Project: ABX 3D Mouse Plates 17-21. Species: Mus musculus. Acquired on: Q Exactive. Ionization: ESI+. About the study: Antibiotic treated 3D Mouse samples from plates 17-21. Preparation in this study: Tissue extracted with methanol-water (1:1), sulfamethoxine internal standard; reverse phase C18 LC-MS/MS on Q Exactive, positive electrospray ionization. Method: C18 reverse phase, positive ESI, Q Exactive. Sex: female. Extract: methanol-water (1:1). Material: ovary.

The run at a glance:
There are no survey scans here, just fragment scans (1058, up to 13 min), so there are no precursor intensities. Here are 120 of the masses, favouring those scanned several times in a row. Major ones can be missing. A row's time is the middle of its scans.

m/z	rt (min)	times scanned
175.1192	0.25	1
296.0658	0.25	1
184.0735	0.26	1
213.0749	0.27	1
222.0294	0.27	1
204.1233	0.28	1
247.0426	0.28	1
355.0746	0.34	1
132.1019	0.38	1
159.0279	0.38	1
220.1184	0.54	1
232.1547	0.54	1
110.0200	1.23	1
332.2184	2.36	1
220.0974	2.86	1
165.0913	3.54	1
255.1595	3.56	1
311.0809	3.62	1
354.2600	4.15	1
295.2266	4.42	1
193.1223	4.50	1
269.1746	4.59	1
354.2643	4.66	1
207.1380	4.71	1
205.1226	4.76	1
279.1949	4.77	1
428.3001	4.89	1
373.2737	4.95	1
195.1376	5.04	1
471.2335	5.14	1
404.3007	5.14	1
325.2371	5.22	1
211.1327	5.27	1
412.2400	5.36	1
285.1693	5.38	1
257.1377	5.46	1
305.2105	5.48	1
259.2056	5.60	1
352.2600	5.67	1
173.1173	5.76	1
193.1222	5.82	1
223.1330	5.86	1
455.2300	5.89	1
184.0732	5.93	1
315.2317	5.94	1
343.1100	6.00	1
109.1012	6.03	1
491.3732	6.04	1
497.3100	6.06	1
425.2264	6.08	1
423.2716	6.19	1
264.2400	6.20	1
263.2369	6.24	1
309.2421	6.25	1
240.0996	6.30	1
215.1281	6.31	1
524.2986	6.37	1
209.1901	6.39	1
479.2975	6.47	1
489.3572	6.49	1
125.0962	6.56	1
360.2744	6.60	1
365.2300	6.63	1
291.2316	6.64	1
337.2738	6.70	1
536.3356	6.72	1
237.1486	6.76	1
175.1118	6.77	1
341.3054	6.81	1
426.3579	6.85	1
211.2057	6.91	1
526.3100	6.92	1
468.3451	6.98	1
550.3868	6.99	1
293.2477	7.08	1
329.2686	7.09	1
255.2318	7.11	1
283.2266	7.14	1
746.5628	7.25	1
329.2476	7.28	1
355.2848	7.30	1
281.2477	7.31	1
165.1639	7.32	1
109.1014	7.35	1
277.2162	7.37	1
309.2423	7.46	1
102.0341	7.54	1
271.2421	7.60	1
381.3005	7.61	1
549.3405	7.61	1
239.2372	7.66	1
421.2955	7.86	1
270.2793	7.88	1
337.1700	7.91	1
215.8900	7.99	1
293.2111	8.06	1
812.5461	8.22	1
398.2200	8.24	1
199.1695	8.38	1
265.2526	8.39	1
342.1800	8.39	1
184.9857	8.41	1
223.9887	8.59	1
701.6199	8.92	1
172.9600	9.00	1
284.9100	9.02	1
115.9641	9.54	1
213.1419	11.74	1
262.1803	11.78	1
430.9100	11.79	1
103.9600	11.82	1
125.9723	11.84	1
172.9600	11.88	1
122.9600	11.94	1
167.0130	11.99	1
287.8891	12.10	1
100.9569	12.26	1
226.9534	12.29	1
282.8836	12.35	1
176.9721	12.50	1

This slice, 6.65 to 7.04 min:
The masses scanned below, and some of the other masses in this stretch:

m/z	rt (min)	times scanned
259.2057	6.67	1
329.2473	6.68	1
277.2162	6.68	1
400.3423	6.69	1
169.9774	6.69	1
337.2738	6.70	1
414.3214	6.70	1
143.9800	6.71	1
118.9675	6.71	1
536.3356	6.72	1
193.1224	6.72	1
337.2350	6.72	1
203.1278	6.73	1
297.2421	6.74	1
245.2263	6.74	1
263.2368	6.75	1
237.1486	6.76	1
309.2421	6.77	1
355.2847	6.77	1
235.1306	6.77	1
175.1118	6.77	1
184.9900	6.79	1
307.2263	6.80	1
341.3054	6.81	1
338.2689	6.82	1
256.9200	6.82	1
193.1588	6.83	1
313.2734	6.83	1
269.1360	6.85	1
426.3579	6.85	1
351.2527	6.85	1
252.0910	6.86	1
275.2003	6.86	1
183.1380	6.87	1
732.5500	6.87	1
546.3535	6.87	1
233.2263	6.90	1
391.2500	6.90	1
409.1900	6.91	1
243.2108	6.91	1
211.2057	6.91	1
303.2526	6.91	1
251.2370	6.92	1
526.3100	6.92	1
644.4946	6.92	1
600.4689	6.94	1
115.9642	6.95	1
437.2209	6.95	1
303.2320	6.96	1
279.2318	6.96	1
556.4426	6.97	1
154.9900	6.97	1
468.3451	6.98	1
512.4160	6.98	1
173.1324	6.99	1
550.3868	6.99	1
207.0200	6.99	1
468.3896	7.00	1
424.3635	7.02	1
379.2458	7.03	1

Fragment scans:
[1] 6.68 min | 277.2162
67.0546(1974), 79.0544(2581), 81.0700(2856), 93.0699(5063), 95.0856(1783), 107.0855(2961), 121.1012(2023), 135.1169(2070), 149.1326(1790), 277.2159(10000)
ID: Composition C18H29O2+; not identified further.
Assigned peaks: 67.0546 C5H7+ | 79.0544 C6H7+ | 81.0700 C6H9+ | 93.0699 C7H9+ | 95.0856 C7H11+ | 107.0855 C8H11+ | 121.1012 C9H13+ | 135.1169 C10H15+ | 149.1326 C11H17+ | 277.2159 C18H29O2+ precursor

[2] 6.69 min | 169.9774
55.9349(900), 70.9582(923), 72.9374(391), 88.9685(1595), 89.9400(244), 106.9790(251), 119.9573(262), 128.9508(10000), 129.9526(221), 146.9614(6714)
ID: Reads as inorganic or metal-containing ion.

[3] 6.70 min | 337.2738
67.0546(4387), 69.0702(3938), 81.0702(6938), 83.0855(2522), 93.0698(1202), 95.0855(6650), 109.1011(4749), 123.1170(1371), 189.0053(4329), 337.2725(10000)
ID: Likely the lipid MG 18:2 (C21H38O4, [M+H-H2O]+).
Assigned peaks: 67.0546 C5H7+ | 69.0702 C5H9+ | 81.0702 C6H9+ | 83.0855 C6H11+ | 93.0698 C7H9+ | 95.0855 C7H11+ | 109.1011 C8H13+ | 123.1170 C9H15+ | 337.2725 C21H37O3+ precursor

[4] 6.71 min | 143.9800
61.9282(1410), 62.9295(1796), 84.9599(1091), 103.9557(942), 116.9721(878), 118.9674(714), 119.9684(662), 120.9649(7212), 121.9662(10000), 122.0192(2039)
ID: Reads as inorganic or metal-containing ion.

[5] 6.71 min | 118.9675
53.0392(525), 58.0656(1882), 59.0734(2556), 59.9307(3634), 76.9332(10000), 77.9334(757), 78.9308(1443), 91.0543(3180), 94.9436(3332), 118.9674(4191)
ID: Reads as inorganic or metal-containing ion.

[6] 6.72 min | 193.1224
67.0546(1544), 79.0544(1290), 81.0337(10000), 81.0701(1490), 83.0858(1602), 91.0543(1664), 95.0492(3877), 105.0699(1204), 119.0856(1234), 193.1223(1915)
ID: Composition C12H17O2+; not identified further.
Assigned peaks: 67.0546 C5H7+ | 79.0544 C6H7+ | 81.0337 C5H5O+ | 81.0701 C6H9+ | 83.0858 C6H11+ | 91.0543 C7H7+ | 95.0492 C6H7O+ (C6H10O lost) | 105.0699 C8H9+ (C4H8O2 lost) | 119.0856 C9H11+ (C3H6O2 lost) | 193.1223 C12H17O2+ precursor

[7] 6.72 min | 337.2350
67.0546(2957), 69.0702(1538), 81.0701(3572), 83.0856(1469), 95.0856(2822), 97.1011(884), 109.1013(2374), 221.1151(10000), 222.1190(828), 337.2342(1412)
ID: Best ion formula, uncertain: C18H34NaO4+. This ion alone may not settle the call.
Assigned peaks: 67.0546 C5H7+ | 69.0702 C5H9+ | 81.0701 C6H9+ | 83.0856 C6H11+ | 95.0856 C7H11+ | 97.1011 C7H13+ | 109.1013 C8H13+ | 221.1151 C11H18NaO3+ | 337.2342 C18H34NaO4+ precursor

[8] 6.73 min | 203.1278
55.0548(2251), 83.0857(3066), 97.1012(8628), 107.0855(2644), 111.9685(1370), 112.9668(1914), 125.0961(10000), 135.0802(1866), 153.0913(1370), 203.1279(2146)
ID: Tentatively COC(=O)CCCCCCCC(=O)O (C10H18O4, [M+H]+).
Assigned peaks: 55.0548 C4H7+ | 83.0857 C6H11+ | 97.1012 C7H13+ | 107.0855 C8H11+ | 125.0961 C8H13O+ (C2H6O3 lost) | 135.0802 C9H11O+ | 153.0913 C9H13O2+ | 203.1279 C10H19O4+ precursor
Ranked candidates for C10H18O4 [M+H]+: COC(=O)CCCCCCCC(=O)O (0.64) | Sebacic acid, O=C(O)CCCCCCCCC(=O)O (0.09) | other (0.27)

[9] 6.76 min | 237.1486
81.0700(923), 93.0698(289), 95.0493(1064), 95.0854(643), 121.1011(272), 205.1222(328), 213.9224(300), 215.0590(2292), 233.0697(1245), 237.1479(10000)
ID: Composition C14H21O3+; not identified further. This scan alone may not settle the call.
Assigned peaks: 81.0700 C6H9+ | 93.0698 C7H9+ | 95.0493 C6H7O+ | 95.0854 C7H11+ | 121.1011 C9H13+ | 205.1222 C13H17O2+ (CH4O lost) | 237.1479 C14H21O3+ precursor

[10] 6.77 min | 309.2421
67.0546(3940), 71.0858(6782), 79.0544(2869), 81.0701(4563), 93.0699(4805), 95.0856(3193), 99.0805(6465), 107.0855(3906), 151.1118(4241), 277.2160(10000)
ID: Tentatively the lipid FA 18:3;O methyl ester (C19H32O3, [M+H]+).
Assigned peaks: 67.0546 C5H7+ | 71.0858 C5H11+ | 79.0544 C6H7+ | 81.0701 C6H9+ | 93.0699 C7H9+ | 95.0856 C7H11+ | 99.0805 C6H11O+ | 107.0855 C8H11+ | 151.1118 C10H15O+ | 277.2160 C18H29O2+ (CH4O lost)

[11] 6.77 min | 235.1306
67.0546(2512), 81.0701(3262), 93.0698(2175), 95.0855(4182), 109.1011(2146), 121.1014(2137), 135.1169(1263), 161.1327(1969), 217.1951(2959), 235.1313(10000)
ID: Best ion formula, uncertain: C12H20NaO3+. This ion alone may not settle the call.
Assigned peaks: 67.0546 C5H7+ | 81.0701 C6H9+ | 93.0698 C7H9+ | 95.0855 C7H11+ | 109.1011 C8H13+ | 121.1014 C9H13+ | 135.1169 C10H15+ | 161.1327 C12H17+ | 235.1313 C12H20NaO3+ precursor

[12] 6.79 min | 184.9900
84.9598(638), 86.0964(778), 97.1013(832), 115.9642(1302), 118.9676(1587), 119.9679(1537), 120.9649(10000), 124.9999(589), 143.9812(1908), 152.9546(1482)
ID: Reads as inorganic or metal-containing ion.

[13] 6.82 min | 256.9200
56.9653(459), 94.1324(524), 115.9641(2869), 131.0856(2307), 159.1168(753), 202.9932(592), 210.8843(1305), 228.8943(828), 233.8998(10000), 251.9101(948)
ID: Reads as inorganic or metal-containing ion. This scan alone may not settle the call.

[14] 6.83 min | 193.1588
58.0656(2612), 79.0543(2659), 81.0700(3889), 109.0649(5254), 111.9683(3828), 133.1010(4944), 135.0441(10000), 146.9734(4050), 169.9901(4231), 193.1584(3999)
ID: Composition C13H21O+; not identified further.
Assigned peaks: 79.0543 C6H7+ | 81.0700 C6H9+ | 109.0649 C7H9O+ (C6H12 lost) | 133.1010 C10H13+ (C3H8O lost) | 193.1584 C13H21O+ precursor

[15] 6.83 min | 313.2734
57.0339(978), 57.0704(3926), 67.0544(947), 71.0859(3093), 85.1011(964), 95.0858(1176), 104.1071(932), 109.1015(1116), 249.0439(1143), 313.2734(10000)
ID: Likely the lipid MG 16:0 (C19H38O4, [M+H-H2O]+).
Assigned peaks: 57.0339 C3H5O+ | 57.0704 C4H9+ | 67.0544 C5H7+ | 71.0859 C5H11+ | 85.1011 C6H13+ | 95.0858 C7H11+ | 109.1015 C8H13+ | 313.2734 C19H37O3+ precursor

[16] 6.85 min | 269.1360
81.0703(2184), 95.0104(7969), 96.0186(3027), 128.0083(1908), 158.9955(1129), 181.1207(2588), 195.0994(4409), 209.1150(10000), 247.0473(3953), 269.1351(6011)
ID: Likely formula C12H22O5 ([M+Na]+, ion C12H22NaO5+).
Assigned peaks: 81.0703 C6H9+ | 95.0104 C3H4NaO2+ | 181.1207 C9H18NaO2+ (C3H4O3 lost) | 195.0994 C9H16NaO3+ (C3H6O2 lost) | 209.1150 C10H18NaO3+ (C2H4O2 lost) | 269.1351 C12H22NaO5+ precursor

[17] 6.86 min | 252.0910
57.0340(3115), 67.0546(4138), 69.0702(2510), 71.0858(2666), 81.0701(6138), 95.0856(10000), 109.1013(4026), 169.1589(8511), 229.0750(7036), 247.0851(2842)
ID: Small ions: 109.1013 C8H13+, 95.0856 C7H11+, 81.0701 C6H9+, 71.0858 C5H11+, 69.0702 C5H9+, 67.0546 C5H7+, 57.0340 C3H5O+.

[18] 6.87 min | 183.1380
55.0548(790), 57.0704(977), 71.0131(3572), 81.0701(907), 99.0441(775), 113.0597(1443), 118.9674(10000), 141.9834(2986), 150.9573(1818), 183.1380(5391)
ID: Best ion formula, uncertain: C11H19O2+. Some main peaks are unassigned, so the spectrum may be mixed.

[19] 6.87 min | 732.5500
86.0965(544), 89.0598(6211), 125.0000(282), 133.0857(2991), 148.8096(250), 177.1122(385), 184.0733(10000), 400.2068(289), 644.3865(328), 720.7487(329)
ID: Ranked ion formulas (unconfirmed): C38H80NNaO8P+, score 0.13. Small ions: 133.0857 C6H13O3+, 89.0598 C4H9O2+, 86.0965 C5H12N+.

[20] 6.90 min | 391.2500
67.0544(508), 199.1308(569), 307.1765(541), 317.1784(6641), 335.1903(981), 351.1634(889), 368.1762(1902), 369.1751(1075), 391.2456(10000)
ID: Ranked ion formulas (unconfirmed): C24H31N4O+, score 0.09. Small ions: 67.0544 C5H7+.

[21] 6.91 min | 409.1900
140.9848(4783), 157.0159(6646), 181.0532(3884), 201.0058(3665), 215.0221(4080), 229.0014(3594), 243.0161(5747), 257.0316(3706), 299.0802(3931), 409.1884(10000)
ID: Reads as metal adduct ion.

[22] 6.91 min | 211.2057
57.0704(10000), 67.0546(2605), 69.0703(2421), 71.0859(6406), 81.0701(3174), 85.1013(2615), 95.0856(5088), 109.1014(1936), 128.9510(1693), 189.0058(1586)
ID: Tentatively Myristic acid, CCCCCCCCCCCCCC(=O)O or a related isomer (C14H28O2, [M+H-H2O]+).
Assigned peaks: 57.0704 C4H9+ | 67.0546 C5H7+ | 69.0703 C5H9+ | 71.0859 C5H11+ | 81.0701 C6H9+ | 85.1013 C6H13+ | 95.0856 C7H11+ | 109.1014 C8H13+

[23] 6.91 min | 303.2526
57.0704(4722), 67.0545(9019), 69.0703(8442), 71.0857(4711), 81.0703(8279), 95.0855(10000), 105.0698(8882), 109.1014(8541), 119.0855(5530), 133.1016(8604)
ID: Likely formula C17H34O4 ([M+H]+, ion C17H35O4+). This scan alone may not settle the call.
Assigned peaks: 57.0704 C4H9+ | 67.0545 C5H7+ | 69.0703 C5H9+ | 71.0857 C5H11+ | 81.0703 C6H9+ | 95.0855 C7H11+ | 105.0698 C8H9+ | 109.1014 C8H13+ | 119.0855 C9H11+ | 133.1016 C10H13+

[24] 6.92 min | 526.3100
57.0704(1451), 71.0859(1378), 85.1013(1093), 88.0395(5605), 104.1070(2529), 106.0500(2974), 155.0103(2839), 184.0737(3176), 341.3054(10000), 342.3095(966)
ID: Small ions: 106.0500 C3H8NO3+, 104.1070 C5H14NO+, 88.0395 C3H6NO2+, 85.1013 C6H13+, 71.0859 C5H11+, 57.0704 C4H9+.

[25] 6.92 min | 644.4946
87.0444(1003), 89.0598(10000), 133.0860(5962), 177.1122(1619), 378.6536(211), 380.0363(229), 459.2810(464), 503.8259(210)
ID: Likely formula C32H66O11 ([M+NH4]+, ion C32H70NO11+). Likely class: Organooxygen compounds.
Assigned peaks: 87.0444 C4H7O2+ | 89.0598 C4H9O2+ | 133.0860 C6H13O3+ | 177.1122 C8H17O4+ | 459.2810 C20H43O11+
Ranked candidates for C32H66O11 [M+NH4]+: CCCCCCCCCCCCOCCOCCOCCOCCOCCOCCOCCOCCOCCOCCO (0.37) | CC(C)CC(C)CC(CC(C)C)OCCOCCOCCOCCOCCOCCOCCOCCOCCOCCO (0.06) | CCCCCCCCCCC(C)OCCOCCOCCOCCOCCOCCOCCOCCOCCOCCO (in silico) (0.04) | other (0.53)

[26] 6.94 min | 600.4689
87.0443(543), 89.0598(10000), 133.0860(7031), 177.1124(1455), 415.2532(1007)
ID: Likely Polidocanol, CCCCCCCCCCCCOCCOCCOCCOCCOCCOCCOCCOCCOCCO or a close isomer (C30H62O10, [M+NH4]+). Likely class: Organooxygen compounds.
Assigned peaks: 87.0443 C4H7O2+ | 89.0598 C4H9O2+ | 133.0860 C6H13O3+ | 177.1124 C8H17O4+ | 415.2532 C18H39O10+

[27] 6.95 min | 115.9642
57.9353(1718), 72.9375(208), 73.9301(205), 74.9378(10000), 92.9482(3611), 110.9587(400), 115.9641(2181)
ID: Reads as inorganic or metal-containing ion.

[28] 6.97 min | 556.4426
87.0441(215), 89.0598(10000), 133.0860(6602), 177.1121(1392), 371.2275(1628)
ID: Likely Octaethylene glycol monododecyl ether, CCCCCCCCCCCCOCCOCCOCCOCCOCCOCCOCCOCCO or a close isomer (C28H58O9, [M+NH4]+). Likely class: Organooxygen compounds.
Assigned peaks: 89.0598 C4H9O2+ | 133.0860 C6H13O3+ | 177.1121 C8H17O4+ | 371.2275 C16H35O9+

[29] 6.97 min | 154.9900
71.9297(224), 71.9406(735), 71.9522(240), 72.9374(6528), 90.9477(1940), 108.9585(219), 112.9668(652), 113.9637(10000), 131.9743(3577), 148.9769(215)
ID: Reads as inorganic or metal-containing ion.

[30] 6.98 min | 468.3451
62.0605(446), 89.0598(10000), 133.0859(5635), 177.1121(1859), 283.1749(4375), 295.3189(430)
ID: Composition C23H51NO6P+; not identified further. Likely class: Glycerophospholipids.
Assigned peaks: 62.0605 C2H8NO+

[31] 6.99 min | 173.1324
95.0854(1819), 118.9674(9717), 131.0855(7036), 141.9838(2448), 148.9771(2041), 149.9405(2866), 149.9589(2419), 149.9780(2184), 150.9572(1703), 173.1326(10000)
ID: Composition C13H17+; not identified further. This scan alone may not settle the call. Some main peaks are unassigned, so the spectrum may be mixed.

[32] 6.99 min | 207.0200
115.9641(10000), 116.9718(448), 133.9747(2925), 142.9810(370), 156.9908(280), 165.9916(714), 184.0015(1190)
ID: Reads as inorganic or metal-containing ion. This scan alone may not settle the call.

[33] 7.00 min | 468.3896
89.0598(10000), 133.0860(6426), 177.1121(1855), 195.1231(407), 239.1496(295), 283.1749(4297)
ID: Likely formula C24H50O7 ([M+NH4]+, ion C24H54NO7+). Likely class: Organooxygen compounds.
Assigned peaks: 195.1231 C8H19O5+ | 283.1749 C12H27O7+
Ranked candidates for C24H50O7 [M+NH4]+: Hexaethylene glycol monododecyl ether, CCCCCCCCCCCCOCCOCCOCCOCCOCCOCCO (0.38) | CCCCCCCCCCC(C)OCCOCCOCCOCCOCCOCCO (in silico) (0.05) | other (0.57)

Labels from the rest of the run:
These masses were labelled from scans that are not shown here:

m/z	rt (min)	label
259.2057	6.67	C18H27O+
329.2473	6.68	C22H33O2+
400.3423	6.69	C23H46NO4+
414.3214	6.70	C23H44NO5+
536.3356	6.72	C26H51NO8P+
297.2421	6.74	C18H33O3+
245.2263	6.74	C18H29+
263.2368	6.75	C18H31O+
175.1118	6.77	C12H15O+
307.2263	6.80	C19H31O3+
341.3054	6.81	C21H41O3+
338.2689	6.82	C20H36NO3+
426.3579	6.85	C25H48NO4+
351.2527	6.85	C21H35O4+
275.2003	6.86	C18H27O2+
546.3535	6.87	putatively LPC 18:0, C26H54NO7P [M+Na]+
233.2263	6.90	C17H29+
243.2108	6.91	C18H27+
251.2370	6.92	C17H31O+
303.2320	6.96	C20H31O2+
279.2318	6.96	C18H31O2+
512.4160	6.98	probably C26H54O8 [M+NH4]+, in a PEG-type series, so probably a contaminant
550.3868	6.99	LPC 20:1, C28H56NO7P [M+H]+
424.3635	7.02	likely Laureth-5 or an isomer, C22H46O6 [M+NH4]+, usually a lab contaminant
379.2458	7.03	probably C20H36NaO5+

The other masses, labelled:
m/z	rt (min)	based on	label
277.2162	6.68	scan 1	C18H29O2+
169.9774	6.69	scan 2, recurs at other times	probably an inorganic or metal-containing ion (perhaps background, or a peak's tail)
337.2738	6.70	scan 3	likely MG 18:2, C21H38O4 [M+H-H2O]+
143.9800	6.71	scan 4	probably an inorganic or metal-containing ion
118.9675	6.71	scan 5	probably an inorganic or metal-containing ion
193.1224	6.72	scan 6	C12H17O2+
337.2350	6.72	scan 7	tentatively C18H34NaO4+
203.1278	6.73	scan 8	tentatively COC(=O)CCCCCCCC(=O)O, C10H18O4 [M+H]+
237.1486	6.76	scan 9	probably C14H21O3+
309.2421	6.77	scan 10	tentatively FA 18:3;O methyl ester, C19H32O3 [M+H]+
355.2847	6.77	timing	probably [M+H]+ of the molecule that gives 337.2738 (likely MG 18:2)
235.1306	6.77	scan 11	tentatively C12H20NaO3+
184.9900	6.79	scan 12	probably an inorganic or metal-containing ion
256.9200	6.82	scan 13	probably an inorganic or metal-containing ion
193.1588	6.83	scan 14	C13H21O+
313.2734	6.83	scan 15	likely MG 16:0, C19H38O4 [M+H-H2O]+
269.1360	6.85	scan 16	probably C12H22O5 [M+Na]+
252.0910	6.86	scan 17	unknown
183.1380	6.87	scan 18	tentatively C11H19O2+ (the spectrum may be mixed)
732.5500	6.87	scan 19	unknown
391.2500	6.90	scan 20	unknown
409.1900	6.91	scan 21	probably a metal adduct ion
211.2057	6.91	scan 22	tentatively Myristic acid or an isomer, C14H28O2 [M+H-H2O]+
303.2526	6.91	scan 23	probably C17H34O4 [M+H]+
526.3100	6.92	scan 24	unknown
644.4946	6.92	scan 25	probably C32H66O11 [M+NH4]+, in a PEG-type series, so probably a contaminant
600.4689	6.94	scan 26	likely Polidocanol or an isomer, C30H62O10 [M+NH4]+, usually a lab contaminant
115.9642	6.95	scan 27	probably an inorganic or metal-containing ion
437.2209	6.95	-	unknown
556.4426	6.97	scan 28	likely Octaethylene glycol monododecyl ether or an isomer, C28H58O9 [M+NH4]+, usually a lab contaminant
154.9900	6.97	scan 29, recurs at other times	probably an inorganic or metal-containing ion (perhaps background, or a peak's tail)
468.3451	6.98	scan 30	C23H51NO6P+
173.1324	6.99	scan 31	probably C13H17+ (the spectrum may be mixed)
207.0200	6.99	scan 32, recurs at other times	probably an inorganic or metal-containing ion (perhaps background, or a peak's tail)
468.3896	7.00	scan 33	probably C24H50O7 [M+NH4]+, in a PEG-type series, so probably a contaminant

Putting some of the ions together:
- At 6.70 min, 2 masses probably come from one molecule, likely MG 18:2 (C21H38O4): 337.2738 [M+H-H2O]+ and 355.2847 [M+H]+.